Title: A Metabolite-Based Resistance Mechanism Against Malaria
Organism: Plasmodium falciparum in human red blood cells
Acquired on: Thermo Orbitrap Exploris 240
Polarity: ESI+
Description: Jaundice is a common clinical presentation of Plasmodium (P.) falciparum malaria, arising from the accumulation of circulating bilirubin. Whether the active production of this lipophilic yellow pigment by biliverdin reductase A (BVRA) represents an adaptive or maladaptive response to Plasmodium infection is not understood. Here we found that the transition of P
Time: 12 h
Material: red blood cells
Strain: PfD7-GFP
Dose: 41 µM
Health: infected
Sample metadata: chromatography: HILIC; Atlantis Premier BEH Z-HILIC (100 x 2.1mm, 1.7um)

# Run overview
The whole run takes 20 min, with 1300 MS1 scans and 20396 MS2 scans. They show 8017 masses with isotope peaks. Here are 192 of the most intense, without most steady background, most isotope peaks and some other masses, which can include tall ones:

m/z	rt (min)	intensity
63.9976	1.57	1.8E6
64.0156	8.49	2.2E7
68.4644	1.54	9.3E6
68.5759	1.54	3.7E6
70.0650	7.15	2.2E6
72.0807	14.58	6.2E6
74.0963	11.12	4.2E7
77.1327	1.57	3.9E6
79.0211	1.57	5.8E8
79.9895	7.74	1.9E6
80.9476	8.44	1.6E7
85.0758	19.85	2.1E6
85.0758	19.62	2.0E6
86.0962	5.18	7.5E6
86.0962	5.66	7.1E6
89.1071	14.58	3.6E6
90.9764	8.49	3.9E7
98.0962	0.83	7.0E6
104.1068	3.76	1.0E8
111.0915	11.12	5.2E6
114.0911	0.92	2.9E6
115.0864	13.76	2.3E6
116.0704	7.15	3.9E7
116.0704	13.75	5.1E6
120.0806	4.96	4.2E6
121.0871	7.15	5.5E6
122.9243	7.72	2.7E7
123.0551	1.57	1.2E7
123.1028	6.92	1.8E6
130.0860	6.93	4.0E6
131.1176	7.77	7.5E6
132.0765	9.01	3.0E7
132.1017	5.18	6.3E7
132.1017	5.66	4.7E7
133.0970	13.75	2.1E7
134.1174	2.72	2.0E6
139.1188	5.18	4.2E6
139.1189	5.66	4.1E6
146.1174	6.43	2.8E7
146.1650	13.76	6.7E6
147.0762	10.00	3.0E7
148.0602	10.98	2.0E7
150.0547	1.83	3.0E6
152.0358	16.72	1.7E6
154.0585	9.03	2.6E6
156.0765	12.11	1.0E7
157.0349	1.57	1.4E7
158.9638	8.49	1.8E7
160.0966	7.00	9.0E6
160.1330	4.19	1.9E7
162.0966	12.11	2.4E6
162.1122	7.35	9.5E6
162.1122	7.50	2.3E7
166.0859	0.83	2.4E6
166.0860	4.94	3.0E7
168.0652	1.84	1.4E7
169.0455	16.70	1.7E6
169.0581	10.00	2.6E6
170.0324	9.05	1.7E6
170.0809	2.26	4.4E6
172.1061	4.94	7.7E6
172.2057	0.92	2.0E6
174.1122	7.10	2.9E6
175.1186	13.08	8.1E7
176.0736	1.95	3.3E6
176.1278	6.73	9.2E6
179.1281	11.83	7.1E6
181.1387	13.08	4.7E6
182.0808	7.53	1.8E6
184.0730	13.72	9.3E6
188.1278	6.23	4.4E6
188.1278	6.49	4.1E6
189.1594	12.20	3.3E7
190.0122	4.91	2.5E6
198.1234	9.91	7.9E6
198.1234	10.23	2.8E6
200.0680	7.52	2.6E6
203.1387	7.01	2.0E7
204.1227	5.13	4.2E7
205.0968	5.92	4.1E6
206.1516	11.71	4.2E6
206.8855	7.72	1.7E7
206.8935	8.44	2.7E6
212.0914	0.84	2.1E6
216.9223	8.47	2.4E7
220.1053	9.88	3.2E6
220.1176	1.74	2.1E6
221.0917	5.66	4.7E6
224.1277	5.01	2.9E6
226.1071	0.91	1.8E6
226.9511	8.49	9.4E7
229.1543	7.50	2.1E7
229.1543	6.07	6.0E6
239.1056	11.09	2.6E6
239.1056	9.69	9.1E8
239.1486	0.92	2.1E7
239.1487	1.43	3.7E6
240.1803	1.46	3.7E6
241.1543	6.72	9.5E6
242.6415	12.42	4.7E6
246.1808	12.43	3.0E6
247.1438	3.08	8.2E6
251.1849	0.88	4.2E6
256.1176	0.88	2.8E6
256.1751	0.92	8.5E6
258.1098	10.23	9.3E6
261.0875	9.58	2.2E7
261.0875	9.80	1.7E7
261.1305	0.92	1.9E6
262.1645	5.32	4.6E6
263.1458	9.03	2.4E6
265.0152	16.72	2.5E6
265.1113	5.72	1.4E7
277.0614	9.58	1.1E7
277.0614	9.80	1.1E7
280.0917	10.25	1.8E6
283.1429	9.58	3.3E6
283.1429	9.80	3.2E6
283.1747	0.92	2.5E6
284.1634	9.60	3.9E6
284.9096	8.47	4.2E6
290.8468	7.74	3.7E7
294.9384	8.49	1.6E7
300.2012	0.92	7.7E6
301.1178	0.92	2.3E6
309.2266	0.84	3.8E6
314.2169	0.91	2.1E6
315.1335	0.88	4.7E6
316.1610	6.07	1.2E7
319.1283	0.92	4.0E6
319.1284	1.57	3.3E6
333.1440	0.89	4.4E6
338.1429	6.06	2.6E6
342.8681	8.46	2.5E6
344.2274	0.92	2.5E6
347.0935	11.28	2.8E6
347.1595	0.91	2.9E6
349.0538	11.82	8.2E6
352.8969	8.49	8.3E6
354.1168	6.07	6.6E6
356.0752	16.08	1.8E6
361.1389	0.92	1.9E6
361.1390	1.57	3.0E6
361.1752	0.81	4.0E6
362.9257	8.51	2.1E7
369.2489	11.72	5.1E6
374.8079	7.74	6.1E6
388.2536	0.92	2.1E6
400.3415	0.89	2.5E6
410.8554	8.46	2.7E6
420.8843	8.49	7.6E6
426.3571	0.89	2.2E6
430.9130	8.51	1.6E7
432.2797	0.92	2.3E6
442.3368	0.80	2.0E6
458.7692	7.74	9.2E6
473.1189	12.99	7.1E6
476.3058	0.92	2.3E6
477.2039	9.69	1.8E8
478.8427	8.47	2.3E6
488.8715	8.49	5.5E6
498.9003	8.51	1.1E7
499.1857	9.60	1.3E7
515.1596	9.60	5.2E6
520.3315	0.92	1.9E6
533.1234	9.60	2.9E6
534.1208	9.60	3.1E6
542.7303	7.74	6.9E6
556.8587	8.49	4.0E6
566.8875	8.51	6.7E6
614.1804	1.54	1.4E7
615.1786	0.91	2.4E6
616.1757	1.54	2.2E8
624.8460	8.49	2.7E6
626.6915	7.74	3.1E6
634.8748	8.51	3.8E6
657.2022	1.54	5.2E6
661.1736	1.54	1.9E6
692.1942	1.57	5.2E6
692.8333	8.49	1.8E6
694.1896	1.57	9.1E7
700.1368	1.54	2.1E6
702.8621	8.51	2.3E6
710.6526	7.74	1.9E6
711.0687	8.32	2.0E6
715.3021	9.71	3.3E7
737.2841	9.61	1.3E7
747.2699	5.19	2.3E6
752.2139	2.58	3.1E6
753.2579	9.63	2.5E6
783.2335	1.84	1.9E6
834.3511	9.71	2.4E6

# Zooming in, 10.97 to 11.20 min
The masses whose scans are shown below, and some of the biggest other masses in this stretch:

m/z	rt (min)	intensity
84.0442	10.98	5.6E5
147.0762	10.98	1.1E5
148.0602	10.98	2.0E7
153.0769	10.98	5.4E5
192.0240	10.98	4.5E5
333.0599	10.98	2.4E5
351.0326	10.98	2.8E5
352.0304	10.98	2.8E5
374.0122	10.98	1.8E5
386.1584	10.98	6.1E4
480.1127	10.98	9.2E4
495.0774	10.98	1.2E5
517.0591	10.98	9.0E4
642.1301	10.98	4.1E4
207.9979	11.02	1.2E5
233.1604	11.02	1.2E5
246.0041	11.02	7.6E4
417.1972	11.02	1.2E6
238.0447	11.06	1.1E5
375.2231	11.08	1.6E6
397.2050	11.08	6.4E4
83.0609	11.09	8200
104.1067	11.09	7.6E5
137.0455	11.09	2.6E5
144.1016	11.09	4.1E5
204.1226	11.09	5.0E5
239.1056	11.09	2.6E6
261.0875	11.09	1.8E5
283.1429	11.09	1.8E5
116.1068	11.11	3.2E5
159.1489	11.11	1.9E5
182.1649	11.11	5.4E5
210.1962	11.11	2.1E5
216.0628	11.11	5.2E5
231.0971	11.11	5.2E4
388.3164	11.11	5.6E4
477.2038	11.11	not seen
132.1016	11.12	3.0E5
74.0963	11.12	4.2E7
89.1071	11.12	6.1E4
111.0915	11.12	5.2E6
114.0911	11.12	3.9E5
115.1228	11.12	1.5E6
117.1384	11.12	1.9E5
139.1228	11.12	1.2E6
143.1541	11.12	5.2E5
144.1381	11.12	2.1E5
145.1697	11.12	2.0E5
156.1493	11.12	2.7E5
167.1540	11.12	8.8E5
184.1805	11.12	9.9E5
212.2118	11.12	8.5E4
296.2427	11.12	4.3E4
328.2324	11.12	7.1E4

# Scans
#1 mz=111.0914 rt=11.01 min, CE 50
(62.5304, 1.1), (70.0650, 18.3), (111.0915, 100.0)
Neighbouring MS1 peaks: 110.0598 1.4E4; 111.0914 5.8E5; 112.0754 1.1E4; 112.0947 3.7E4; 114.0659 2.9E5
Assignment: The ion is C6H11N2+. May be an in-source fragment. Estimated probability 0.98.
Peak formulas, by exact mass:
  111.0915 C6H11N2+ (precursor)
  70.0650 C4H8N+ loss of C2H3N

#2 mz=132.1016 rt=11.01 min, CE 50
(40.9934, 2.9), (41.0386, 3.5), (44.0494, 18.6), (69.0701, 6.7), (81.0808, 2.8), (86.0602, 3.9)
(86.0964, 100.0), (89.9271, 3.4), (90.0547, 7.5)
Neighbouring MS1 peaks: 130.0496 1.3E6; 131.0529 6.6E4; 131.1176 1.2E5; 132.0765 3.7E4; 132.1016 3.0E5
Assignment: [M+H]+ of C6H13NO2; probably Leucine, CC(C)CC(N)C(=O)O or a near isomer. Estimated probability 0.82. Class: Carboxylic acids and derivatives.
Peak formulas, by exact mass:
  90.0547 C3H8NO2+ loss of C3H6
  86.0964 C5H12N+ loss of CH2O2
  69.0701 C5H9+ loss of CH5NO2
  44.0494 C2H6N+ loss of C4H8O2

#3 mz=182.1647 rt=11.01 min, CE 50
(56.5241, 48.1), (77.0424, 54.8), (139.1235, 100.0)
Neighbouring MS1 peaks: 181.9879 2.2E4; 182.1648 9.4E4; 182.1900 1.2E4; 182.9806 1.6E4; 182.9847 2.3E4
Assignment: The ion is C10H20N3+. A better scan would help confirm this. Much of the strong signal is not assigned to this ion.

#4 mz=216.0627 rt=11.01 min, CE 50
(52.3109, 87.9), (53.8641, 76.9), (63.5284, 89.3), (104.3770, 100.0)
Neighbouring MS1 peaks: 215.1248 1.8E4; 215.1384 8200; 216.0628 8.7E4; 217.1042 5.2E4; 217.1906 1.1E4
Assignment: Tentative composition C5H15NO6P+. A better scan would help confirm this. Much of the strong signal is not assigned to this ion.

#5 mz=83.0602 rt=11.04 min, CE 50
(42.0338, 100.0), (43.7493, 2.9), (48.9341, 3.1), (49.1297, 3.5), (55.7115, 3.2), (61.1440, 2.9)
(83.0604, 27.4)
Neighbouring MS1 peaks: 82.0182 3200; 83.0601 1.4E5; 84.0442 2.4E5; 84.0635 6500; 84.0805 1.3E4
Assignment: The ion is C4H7N2+. A better scan would help confirm this. Estimated probability 0.98.
Peak formulas, by exact mass:
  83.0604 C4H7N2+ (precursor)
  42.0338 C2H4N+ loss of C2H3N

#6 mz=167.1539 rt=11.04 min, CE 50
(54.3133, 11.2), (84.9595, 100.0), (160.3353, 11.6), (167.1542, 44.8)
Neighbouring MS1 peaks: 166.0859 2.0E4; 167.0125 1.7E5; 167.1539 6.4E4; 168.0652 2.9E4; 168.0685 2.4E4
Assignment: Reads as inorganic or metal-containing ion. A better scan would help confirm this. Estimated probability 0.78. The spectrum may be mixed.

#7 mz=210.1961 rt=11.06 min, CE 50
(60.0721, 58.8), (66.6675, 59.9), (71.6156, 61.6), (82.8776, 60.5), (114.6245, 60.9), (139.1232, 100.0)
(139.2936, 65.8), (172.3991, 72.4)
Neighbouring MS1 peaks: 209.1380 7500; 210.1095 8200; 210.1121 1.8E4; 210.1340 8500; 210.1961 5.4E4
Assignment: The ion is C12H24N3+. A better scan would help confirm this. Much of the strong signal is not assigned to this ion.

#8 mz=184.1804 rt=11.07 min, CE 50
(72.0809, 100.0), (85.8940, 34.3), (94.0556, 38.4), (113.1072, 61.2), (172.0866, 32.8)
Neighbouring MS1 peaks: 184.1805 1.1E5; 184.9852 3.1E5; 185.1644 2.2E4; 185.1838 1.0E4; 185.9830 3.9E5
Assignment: Ion C10H22N3+, likely [M+H]+ of C10H21N3; structure open. Estimated probability 0.76.
Peak formulas, by exact mass:
  113.1072 C6H13N2+ loss of C4H9N
  72.0809 C4H10N+

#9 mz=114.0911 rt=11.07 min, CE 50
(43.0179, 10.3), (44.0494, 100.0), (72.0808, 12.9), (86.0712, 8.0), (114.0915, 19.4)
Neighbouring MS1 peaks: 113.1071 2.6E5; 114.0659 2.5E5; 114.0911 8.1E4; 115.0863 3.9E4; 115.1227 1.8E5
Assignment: The ion is C6H12NO+. Estimated probability 0.97.
Peak formulas, by exact mass:
  114.0915 C6H12NO+ (precursor)
  72.0808 C4H10N+ loss of C2H2O
  44.0494 C2H6N+ loss of C4H6O
  43.0179 C2H3O+ loss of C4H9N

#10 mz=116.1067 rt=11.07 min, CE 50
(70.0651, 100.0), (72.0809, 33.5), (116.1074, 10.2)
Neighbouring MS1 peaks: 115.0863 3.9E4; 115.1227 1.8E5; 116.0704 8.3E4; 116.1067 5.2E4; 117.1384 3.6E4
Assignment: The ion is C6H14NO+. A better scan would help confirm this. Estimated probability 0.98. The spectrum may be mixed.
Peak formulas, by exact mass:
  116.1074 C6H14NO+ (precursor)
  72.0809 C4H10N+ loss of C2H4O
  70.0651 C4H8N+ loss of C2H6O

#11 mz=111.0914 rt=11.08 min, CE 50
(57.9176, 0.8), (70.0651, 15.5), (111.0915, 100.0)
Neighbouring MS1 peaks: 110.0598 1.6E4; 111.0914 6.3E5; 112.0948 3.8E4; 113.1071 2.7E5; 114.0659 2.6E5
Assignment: The ion is C6H11N2+. May be an in-source fragment. Estimated probability 0.92.
Peak formulas, by exact mass:
  111.0915 C6H11N2+ (precursor)
  70.0651 C4H8N+ loss of C2H3N

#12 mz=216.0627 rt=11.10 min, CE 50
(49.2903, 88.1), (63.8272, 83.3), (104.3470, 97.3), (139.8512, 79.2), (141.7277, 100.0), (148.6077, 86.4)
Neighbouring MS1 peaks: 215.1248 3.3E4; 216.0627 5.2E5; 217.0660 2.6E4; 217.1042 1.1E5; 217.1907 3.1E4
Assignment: Tentative composition C5H15NO6P+. A better scan would help confirm this. Much of the strong signal is not assigned to this ion.

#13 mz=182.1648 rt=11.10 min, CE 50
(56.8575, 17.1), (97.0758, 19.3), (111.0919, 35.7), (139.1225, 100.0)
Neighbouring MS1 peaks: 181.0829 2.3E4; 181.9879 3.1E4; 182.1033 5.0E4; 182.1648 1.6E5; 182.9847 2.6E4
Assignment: Ion C10H20N3+, likely [M+H]+ of C10H19N3; structure open. Estimated probability 0.81.
Peak formulas, by exact mass:
  139.1225 C8H15N2+ loss of C2H5N
  111.0919 C6H11N2+ loss of C4H9N
  97.0758 C5H9N2+ loss of C5H11N

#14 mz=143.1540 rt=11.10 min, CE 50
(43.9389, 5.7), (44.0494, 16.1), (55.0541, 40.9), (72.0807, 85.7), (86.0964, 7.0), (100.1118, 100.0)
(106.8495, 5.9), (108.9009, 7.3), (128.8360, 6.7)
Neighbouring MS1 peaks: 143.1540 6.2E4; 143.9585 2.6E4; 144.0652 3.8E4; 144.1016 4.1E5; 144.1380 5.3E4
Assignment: The ion is C8H19N2+. Estimated probability 1.00.
Peak formulas, by exact mass:
  100.1118 C6H14N+ loss of C2H5N
  86.0964 C5H12N+ loss of C3H7N
  72.0807 C4H10N+ loss of C4H9N
  55.0541 C4H7+ loss of C4H12N2
  44.0494 C2H6N+ loss of C6H13N

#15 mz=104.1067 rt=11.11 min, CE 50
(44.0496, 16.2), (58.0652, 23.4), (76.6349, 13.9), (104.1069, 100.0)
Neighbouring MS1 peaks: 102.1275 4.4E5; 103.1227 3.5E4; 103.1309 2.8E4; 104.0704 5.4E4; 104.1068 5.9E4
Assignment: The ion is C5H14NO+. This ion alone may not settle the call. Estimated probability 0.97.
Peak formulas, by exact mass:
  104.1069 C5H14NO+ (precursor)
  58.0652 C3H8N+ loss of C2H6O
  44.0496 C2H6N+ loss of C3H8O

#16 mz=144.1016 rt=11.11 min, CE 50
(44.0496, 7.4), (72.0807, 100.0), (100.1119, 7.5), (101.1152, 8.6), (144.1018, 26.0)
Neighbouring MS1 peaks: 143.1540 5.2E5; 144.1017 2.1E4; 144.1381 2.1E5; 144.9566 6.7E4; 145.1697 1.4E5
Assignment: The ion is C7H14NO2+. Estimated probability 1.00. Class: Carboxylic acids and derivatives.
Peak formulas, by exact mass:
  144.1018 C7H14NO2+ (precursor)
  100.1119 C6H14N+ loss of CO2
  72.0807 C4H10N+ loss of C3H4O2
  44.0496 C2H6N+

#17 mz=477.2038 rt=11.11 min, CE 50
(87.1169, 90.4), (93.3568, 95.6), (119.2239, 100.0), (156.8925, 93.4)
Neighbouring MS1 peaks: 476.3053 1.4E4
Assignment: Tentative composition C16H37N4O8S2+. This ion alone may not settle the call. Much of the strong signal is not assigned to this ion.

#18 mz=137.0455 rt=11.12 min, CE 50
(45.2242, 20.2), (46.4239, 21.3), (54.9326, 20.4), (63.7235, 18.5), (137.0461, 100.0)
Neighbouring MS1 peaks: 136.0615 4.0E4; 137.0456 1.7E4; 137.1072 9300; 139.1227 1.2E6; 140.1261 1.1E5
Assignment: Tentative composition C5H5N4O+. A better scan would help confirm this.

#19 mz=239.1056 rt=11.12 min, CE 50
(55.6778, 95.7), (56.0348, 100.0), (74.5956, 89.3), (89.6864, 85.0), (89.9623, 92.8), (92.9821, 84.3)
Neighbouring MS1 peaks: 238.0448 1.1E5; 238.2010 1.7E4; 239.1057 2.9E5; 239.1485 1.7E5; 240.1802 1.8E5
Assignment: The ion is C8H19N2O4S+. A better scan would help confirm this. Much of the strong signal is not assigned to this ion.

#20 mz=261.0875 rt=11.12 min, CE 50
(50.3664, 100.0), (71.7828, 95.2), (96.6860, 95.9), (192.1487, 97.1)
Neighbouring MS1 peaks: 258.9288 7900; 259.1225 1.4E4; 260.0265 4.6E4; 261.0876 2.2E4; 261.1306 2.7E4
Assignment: The ion is C8H18N2NaO4S+. This ion alone may not settle the call. Much of the strong signal is not assigned to this ion. The spectrum may be mixed.

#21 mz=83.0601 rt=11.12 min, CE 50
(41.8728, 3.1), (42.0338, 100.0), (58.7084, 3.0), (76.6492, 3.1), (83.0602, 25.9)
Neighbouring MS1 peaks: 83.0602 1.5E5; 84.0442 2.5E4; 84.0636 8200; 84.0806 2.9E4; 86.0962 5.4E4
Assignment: The ion is C4H7N2+. A better scan would help confirm this. Estimated probability 0.97.
Peak formulas, by exact mass:
  83.0602 C4H7N2+ (precursor)
  42.0338 C2H4N+ loss of C2H3N

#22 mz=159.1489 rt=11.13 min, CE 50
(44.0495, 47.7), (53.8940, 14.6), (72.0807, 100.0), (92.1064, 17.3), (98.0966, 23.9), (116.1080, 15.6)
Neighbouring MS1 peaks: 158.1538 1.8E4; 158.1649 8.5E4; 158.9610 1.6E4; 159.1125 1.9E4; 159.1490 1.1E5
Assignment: Ion C8H19N2O+, likely [M+H]+ of C8H18N2O; structure open. Estimated probability 0.86.
Peak formulas, by exact mass:
  98.0966 C6H12N+ loss of C2H7NO
  72.0807 C4H10N+ loss of C4H9NO
  44.0495 C2H6N+

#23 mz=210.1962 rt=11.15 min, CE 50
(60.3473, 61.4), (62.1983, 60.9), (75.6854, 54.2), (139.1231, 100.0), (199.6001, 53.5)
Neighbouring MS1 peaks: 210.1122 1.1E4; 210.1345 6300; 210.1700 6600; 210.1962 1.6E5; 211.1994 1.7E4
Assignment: Tentative composition C12H24N3+. A better scan would help confirm this. Much of the strong signal is not assigned to this ion.

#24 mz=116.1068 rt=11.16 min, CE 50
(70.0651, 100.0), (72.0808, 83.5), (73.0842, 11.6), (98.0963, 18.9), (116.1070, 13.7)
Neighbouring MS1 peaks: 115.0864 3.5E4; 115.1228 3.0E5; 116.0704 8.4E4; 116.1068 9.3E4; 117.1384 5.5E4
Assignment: The ion is C6H14NO+. Estimated probability 1.00.
Peak formulas, by exact mass:
  116.1070 C6H14NO+ (precursor)
  98.0963 C6H12N+ loss of H2O
  72.0808 C4H10N+ loss of C2H4O
  70.0651 C4H8N+ loss of C2H6O

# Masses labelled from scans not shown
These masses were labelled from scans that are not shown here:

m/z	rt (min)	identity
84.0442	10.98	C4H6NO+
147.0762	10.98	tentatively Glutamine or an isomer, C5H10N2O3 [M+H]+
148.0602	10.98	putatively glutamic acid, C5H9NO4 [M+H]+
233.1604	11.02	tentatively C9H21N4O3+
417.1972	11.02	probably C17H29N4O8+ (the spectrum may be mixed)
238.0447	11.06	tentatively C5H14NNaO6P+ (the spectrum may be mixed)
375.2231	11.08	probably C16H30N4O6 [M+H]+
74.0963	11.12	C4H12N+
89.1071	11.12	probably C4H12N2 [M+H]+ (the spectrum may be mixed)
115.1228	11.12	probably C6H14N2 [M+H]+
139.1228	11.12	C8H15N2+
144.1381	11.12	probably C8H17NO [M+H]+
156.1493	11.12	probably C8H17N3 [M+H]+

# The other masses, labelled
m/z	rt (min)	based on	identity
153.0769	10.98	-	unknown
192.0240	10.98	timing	probably [M+2Na-H]+ of the molecule that gives 148.0602 (putatively glutamic acid)
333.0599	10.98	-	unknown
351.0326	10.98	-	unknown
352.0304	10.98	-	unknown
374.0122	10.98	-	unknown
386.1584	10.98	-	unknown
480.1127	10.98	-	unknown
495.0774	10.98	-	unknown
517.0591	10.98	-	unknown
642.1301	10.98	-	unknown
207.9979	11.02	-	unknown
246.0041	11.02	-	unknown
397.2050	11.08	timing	probably [M+Na]+ of the molecule that gives 375.2231 (C16H30N4O6)
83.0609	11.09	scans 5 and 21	probably C4H7N2+
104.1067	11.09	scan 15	probably C5H14NO+
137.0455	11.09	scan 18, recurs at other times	tentatively C5H5N4O+ (perhaps background, or a peak's tail)
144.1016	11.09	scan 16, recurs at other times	C7H14NO2+ (perhaps background, or a peak's tail)
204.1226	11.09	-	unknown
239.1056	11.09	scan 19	probably C8H19N2O4S+ (the spectrum may be mixed)
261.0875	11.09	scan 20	probably C8H18N2NaO4S+ (the spectrum may be mixed)
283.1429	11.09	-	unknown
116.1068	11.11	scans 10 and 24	probably C6H14NO+ (the spectrum may be mixed)
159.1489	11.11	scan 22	probably C8H18N2O [M+H]+
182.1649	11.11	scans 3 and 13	probably C10H19N3 [M+H]+
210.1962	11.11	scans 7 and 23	probably C12H24N3+ (the spectrum may be mixed)
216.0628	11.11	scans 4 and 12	tentatively C5H15NO6P+ (the spectrum may be mixed)
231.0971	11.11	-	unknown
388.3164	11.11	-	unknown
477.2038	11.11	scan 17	tentatively C16H37N4O8S2+ (the spectrum may be mixed) (not in the survey scan, so doubtful)
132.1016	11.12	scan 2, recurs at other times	likely Leucine or an isomer, C6H13NO2 [M+H]+ (perhaps background, or a peak's tail)
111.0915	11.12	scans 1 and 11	probably C6H11N2+
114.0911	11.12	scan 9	C6H12NO+
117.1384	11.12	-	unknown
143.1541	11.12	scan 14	C8H19N2+
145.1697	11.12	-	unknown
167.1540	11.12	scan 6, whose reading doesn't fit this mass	unknown
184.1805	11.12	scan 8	probably C10H21N3 [M+H]+
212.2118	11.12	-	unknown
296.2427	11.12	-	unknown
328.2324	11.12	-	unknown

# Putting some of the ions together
- At 10.98 min, 2 masses probably come from one molecule, putatively glutamic acid (C5H9NO4): 148.0602 [M+H]+ and 192.0240 [M+2Na-H]+.
- At 11.08 min, 2 masses probably come from one molecule, C16H30N4O6: 375.2231 [M+H]+ and 397.2050 [M+Na]+.